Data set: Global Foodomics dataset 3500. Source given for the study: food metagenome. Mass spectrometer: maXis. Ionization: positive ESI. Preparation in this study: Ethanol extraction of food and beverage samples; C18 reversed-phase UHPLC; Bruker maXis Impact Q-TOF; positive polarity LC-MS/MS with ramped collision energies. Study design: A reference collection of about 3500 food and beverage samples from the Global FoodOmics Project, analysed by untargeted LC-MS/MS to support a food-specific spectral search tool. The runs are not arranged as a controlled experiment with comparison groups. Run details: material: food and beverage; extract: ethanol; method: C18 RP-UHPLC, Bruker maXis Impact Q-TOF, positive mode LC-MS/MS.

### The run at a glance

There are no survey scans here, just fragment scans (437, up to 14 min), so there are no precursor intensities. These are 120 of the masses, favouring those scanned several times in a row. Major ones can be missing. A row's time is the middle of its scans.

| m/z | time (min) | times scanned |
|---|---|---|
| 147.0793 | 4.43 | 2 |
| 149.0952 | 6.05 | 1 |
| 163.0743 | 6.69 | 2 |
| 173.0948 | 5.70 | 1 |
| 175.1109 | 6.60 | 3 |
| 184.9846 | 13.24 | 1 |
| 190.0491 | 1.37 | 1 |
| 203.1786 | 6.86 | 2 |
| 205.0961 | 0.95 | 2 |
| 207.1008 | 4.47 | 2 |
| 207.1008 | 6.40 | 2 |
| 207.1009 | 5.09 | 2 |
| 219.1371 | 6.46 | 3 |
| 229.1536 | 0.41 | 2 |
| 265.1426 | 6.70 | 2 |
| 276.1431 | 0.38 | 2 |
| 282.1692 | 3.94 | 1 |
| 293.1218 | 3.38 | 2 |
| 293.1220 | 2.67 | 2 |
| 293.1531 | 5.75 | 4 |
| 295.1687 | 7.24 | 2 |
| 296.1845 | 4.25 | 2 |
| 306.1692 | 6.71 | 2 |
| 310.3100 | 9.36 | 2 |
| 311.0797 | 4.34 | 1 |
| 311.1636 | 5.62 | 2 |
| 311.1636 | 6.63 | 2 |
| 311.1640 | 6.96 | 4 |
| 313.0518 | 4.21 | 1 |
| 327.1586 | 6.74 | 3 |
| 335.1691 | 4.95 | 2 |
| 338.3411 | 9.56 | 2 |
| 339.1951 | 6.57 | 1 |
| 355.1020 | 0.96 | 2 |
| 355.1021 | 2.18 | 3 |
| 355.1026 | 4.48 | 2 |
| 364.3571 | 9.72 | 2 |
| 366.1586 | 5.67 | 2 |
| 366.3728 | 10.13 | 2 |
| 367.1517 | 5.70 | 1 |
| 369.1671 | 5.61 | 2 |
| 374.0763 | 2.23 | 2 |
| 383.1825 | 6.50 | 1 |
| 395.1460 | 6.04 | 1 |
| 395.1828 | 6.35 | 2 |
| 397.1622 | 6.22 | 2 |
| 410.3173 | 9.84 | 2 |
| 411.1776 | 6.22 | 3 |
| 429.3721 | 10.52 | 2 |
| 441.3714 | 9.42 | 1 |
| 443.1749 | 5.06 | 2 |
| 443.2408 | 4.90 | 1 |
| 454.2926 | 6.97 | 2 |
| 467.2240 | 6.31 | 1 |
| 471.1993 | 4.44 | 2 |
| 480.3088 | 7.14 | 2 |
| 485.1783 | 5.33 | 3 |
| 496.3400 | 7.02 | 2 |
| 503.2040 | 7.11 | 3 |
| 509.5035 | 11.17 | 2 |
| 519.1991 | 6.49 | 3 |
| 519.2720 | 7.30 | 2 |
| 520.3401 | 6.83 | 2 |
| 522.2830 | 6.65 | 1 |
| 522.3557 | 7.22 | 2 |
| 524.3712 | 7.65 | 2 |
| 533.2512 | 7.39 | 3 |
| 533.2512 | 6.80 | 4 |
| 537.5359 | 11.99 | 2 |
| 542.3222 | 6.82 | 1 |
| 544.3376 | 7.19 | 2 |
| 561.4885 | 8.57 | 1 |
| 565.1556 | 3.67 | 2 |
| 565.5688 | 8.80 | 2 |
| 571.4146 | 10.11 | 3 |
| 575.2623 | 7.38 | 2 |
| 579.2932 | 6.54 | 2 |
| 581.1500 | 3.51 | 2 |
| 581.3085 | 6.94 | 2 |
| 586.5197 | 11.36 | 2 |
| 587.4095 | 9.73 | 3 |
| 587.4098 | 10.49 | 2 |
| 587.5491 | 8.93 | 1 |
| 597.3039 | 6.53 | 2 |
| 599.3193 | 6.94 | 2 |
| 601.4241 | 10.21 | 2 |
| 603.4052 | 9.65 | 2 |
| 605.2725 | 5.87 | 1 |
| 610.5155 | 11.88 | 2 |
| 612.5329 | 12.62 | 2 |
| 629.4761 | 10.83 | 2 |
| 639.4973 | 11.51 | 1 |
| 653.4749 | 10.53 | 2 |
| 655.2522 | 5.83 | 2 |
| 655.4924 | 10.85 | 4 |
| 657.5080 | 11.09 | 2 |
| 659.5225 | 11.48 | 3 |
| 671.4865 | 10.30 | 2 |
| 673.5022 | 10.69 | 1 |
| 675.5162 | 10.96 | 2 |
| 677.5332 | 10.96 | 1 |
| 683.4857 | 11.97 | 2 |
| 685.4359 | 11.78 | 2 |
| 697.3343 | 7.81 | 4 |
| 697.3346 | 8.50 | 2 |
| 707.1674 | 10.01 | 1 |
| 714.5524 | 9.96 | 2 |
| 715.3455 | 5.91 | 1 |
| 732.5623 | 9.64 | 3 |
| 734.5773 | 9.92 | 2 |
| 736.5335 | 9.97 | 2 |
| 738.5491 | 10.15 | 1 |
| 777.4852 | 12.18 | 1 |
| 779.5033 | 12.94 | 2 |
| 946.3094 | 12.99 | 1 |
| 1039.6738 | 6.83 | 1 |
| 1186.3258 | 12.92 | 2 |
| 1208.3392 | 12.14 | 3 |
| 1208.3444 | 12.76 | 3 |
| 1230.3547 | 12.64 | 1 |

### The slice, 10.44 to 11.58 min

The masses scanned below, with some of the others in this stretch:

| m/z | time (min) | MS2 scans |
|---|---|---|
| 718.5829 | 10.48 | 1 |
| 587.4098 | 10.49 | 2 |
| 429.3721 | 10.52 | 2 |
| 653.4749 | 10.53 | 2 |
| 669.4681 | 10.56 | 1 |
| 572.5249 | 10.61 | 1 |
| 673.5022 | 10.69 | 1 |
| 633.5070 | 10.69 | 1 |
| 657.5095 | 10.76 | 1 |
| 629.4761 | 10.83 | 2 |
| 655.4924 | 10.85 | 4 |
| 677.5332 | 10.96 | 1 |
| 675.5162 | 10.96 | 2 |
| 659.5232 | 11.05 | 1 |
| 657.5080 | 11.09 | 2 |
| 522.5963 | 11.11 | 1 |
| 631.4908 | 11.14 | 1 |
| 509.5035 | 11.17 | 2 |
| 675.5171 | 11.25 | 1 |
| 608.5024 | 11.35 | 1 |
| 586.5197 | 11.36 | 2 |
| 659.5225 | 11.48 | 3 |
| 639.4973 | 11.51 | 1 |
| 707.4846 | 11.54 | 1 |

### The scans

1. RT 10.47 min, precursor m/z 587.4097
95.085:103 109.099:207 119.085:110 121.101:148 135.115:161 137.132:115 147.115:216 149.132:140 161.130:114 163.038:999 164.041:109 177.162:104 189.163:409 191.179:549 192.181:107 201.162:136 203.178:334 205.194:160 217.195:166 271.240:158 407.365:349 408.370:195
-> Ion formula probably C39H55O4+. Estimated probability 0.77.
Peak formulas, by exact mass: 95.085 = C7H11+; 109.099 = C8H13+; 119.085 = C9H11+; 121.101 = C9H13+; 135.115 = C10H15+; 137.132 = C10H17+; 147.115 = C11H15+; 149.132 = C11H17+; 161.130 = C12H17+; 163.038 = C9H7O3+; 177.162 = C13H21+; 189.163 = C14H21+; 191.179 = C14H23+; 201.162 = C15H21+; 203.178 = C15H23+; 205.194 = C15H25+; 217.195 = C16H25+; 271.240 = C20H31+; 407.365 = C30H47+ loss of C9H8O4

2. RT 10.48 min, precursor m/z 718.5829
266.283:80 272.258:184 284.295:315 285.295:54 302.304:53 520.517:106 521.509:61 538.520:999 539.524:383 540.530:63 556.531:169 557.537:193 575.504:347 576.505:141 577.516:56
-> Probably HexCer 34:0;O3, C40H79NO9, as [M+H]+. Estimated probability 0.78.
Peak formulas, by exact mass: 266.283 = C18H36N+; 272.258 = C16H34NO2+; 284.295 = C18H38NO+; 302.304 = C18H40NO2+; 521.509 = C38H65+; 538.520 = C34H68NO3+ loss of C6H12O6; 556.531 = C34H70NO4+ loss of C6H10O5; 575.504 = C37H67O4+; 577.516 = C37H69O4+

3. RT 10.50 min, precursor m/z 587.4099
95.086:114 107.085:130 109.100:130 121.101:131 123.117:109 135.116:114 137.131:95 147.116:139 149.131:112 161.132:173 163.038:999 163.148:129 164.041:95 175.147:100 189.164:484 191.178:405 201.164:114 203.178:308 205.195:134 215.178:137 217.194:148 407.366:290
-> Ion formula probably C39H55O4+. Estimated probability 0.77.
Peak formulas, by exact mass: 95.086 = C7H11+; 107.085 = C8H11+; 109.100 = C8H13+; 121.101 = C9H13+; 123.117 = C9H15+; 135.116 = C10H15+; 137.131 = C10H17+; 147.116 = C11H15+; 149.131 = C11H17+; 161.132 = C12H17+; 163.038 = C9H7O3+; 163.148 = C12H19+; 175.147 = C13H19+; 189.164 = C14H21+; 191.178 = C14H23+; 201.164 = C15H21+; 203.178 = C15H23+; 205.195 = C15H25+; 215.178 = C16H23+; 217.194 = C16H25+; 407.366 = C30H47+ loss of C9H8O4

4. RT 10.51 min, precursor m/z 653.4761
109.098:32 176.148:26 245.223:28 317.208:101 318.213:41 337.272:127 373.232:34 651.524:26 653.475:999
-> Ion formula probably C39H66NaO6+.

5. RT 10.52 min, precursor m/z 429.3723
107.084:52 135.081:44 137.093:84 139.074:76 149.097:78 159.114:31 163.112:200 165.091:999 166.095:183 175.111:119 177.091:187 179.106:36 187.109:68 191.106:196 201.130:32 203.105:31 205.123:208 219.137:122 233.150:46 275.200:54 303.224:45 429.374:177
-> The ion is C29H49O2+. Estimated probability 0.98.
Ranked candidates for C29H48O2 [M+H]+: 26% Cc1c(C)c2c(c(C)c1O)CCC(C)(C=CCC(C)CCCC(C)CCCC(C)C)O2; 74% not listed
Peak formulas, by exact mass: 107.084 = C8H11+; 139.074 = C8H11O2+; 163.112 = C11H15O+; 165.091 = C10H13O2+; 175.111 = C12H15O+; 177.091 = C11H13O2+; 187.109 = C13H15O+; 191.106 = C12H15O2+; 205.123 = C13H17O2+; 219.137 = C14H19O2+; 233.150 = C15H21O2+ loss of C14H28; 275.200 = C18H27O2+ loss of C11H22; 429.374 = C29H49O2+ (precursor)

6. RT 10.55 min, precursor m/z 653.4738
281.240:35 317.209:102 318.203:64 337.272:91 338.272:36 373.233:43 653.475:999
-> Ion formula probably C39H66NaO6+.
Peak formulas, by exact mass: 281.240 = C16H34NaO2+; 653.475 = C39H66NaO6+ (precursor)

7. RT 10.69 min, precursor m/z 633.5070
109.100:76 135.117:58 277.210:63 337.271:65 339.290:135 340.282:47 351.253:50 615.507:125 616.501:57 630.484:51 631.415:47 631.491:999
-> Ion formula probably C39H69O6+. A better scan would help confirm this.

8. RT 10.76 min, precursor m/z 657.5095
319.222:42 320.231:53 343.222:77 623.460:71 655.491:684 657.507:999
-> Ion formula probably C39H70NaO6+. A better scan would help confirm this.

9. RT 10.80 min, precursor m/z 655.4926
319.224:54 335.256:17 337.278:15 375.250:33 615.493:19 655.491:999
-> Ion formula probably C39H68NaO6+. A better scan would help confirm this. Estimated probability 0.79.

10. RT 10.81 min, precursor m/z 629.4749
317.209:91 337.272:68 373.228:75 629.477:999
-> Ion formula probably C37H66NaO6+.

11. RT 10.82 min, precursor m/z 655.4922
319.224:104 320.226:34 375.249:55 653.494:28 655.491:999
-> Ion formula probably C39H68NaO6+. A better scan would help confirm this. Estimated probability 0.78.

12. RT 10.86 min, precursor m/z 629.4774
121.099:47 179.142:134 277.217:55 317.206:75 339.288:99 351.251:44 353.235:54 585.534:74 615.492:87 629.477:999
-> Ion formula probably C37H66NaO6+.
Peak formulas, by exact mass: 179.142 = C12H19O+; 277.217 = C18H29O2+; 339.288 = C21H39O3+; 629.477 = C37H66NaO6+ (precursor)

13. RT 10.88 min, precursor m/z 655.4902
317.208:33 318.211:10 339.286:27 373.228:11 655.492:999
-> Ion formula probably C39H68NaO6+.

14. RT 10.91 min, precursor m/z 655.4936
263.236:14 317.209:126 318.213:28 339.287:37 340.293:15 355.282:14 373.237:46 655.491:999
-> Ion formula probably C39H68NaO6+.
Peak formulas, by exact mass: 263.236 = C18H31O+; 373.237 = C23H33O4+; 655.491 = C39H68NaO6+ (precursor)

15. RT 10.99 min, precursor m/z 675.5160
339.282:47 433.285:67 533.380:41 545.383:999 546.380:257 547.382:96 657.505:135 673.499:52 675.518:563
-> Ion formula probably C39H72NaO7+. Estimated probability 0.51.
Peak formulas, by exact mass: 339.282 = C19H40NaO3+; 433.285 = C24H42NaO5+; 533.380 = C30H54NaO6+ loss of C9H18O; 545.383 = C31H54NaO6+ loss of C8H18O; 657.505 = C39H70NaO6+ loss of H2O; 675.518 = C39H72NaO7+ (precursor)

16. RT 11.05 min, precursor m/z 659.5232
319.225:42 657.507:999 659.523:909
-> The ion is C39H72NaO6+.

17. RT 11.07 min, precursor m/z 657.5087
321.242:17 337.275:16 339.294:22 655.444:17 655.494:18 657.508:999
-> The ion is C39H70NaO6+. A better scan would help confirm this.

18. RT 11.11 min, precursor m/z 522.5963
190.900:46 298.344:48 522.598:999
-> Ion formula probably C36H76N+. A better scan would help confirm this. Estimated probability 0.80.
Ranked candidates for C36H76N [M]+: 8% hexadecyl-dimethyl-octadecylazanium, CCCCCCCCCCCCCCCCCC[N+](C)(C)CCCCCCCCCCCCCCCC; 3% hexadecan-2-yl-dimethyl-octadecylazanium, CCCCCCCCCCCCCCCCCC[N+](C)(C)C(C)CCCCCCCCCCCCCC; 89% not listed
Peak formulas, by exact mass: 298.344 = C20H44N+; 522.598 = C36H76N+ (precursor)

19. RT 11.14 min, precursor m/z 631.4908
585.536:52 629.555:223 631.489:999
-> Ion formula probably C37H68NaO6+. A better scan would help confirm this.

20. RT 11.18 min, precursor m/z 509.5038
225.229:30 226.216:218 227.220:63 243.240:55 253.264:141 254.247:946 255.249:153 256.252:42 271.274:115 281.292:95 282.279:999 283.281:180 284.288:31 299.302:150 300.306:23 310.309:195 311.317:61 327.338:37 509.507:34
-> Tentatively N-[2-(tetradecanoylamino)ethyl]hexadecanamide, CCCCCCCCCCCCCCCC(=O)NCCNC(=O)CCCCCCCCCCCCC or a related isomer (C32H64N2O2, [M+H]+). Estimated probability 0.50.
Peak formulas, by exact mass: 226.216 = C14H28NO+; 243.240 = C14H31N2O+; 253.264 = C16H33N2+; 254.247 = C16H32NO+; 271.274 = C16H35N2O+; 281.292 = C18H37N2+; 282.279 = C18H36NO+; 299.302 = C18H39N2O+; 310.309 = C20H40NO+ loss of C12H25NO

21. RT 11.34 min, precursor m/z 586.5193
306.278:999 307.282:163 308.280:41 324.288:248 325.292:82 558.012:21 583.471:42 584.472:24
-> Ion C38H68NO3+, likely [M+H]+ of C38H67NO3; structure open. Estimated probability 0.94.
Ranked candidates for C38H67NO3 [M+H]+: 18% CCCCCC=CCC=CCCCCCCCC(=O)NCCOC(=O)CCCCCCCC=CCC=CCCCCC (in silico); 4% CCCCCC=CCC=CCCCCCCCC(=O)N(CCO)C(=O)CCCCCCCC=CCC=CCCCCC; 78% not listed
Peak formulas, by exact mass: 306.278 = C20H36NO+; 324.288 = C20H38NO2+

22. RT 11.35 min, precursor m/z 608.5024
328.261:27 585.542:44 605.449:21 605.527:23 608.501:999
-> Elutes with scan 21, and together they fit one molecule, C38H67NO3, as [M+H]+ there and [M+Na]+ here. So this ion is probably C38H67NNaO3+.

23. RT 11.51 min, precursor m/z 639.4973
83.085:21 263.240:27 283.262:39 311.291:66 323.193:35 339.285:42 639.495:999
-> Ion formula probably C41H67O5+.
Peak formulas, by exact mass: 83.085 = C6H11+; 283.262 = C18H35O2+; 311.291 = C20H39O2+; 339.285 = C21H39O3+; 639.495 = C41H67O5+ (precursor)

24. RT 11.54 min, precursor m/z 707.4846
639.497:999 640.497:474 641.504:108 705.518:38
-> Ion formula probably C42H68NaO7+. Another ion of the same compound would help confirm this. Estimated probability 0.63.

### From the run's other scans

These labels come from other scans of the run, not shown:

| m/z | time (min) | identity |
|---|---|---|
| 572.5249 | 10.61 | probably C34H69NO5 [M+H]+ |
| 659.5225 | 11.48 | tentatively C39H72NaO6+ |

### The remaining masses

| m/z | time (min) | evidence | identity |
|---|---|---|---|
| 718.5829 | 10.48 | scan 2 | likely HexCer 34:0;O3, C40H79NO9 [M+H]+ |
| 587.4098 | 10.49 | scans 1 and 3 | tentatively C39H55O4+ |
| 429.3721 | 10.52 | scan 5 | C29H49O2+ |
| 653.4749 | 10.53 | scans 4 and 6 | tentatively C39H66NaO6+ |
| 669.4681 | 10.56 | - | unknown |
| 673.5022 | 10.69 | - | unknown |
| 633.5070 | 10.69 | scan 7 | tentatively C39H69O6+ |
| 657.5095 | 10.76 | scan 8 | tentatively C39H70NaO6+ |
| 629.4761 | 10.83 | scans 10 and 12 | tentatively C37H66NaO6+ |
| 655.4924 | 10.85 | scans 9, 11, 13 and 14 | tentatively C39H68NaO6+ |
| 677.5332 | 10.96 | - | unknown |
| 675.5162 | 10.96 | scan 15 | tentatively C39H72NaO7+ |
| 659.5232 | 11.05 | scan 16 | probably C39H72NaO6+ |
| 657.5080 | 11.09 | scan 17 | probably C39H70NaO6+ |
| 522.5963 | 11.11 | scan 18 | tentatively C36H76N+ |
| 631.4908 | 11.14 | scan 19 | tentatively C37H68NaO6+ |
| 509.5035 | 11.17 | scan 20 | tentatively N-[2-(tetradecanoylamino)ethyl]hexadecanamide or an isomer, C32H64N2O2 [M+H]+, usually a lab contaminant |
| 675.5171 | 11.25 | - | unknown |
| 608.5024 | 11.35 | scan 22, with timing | probably [M+Na]+ of the molecule that gives 586.5197 (C38H67NO3) |
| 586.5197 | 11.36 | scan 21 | probably C38H67NO3 [M+H]+ |
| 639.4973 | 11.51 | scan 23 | tentatively C41H67O5+ |
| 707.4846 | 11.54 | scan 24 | tentatively C42H68NaO7+ |

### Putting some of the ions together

- At 11.36 min, 2 masses probably come from one molecule, C38H67NO3: 586.5197 [M+H]+ and 608.5024 [M+Na]+.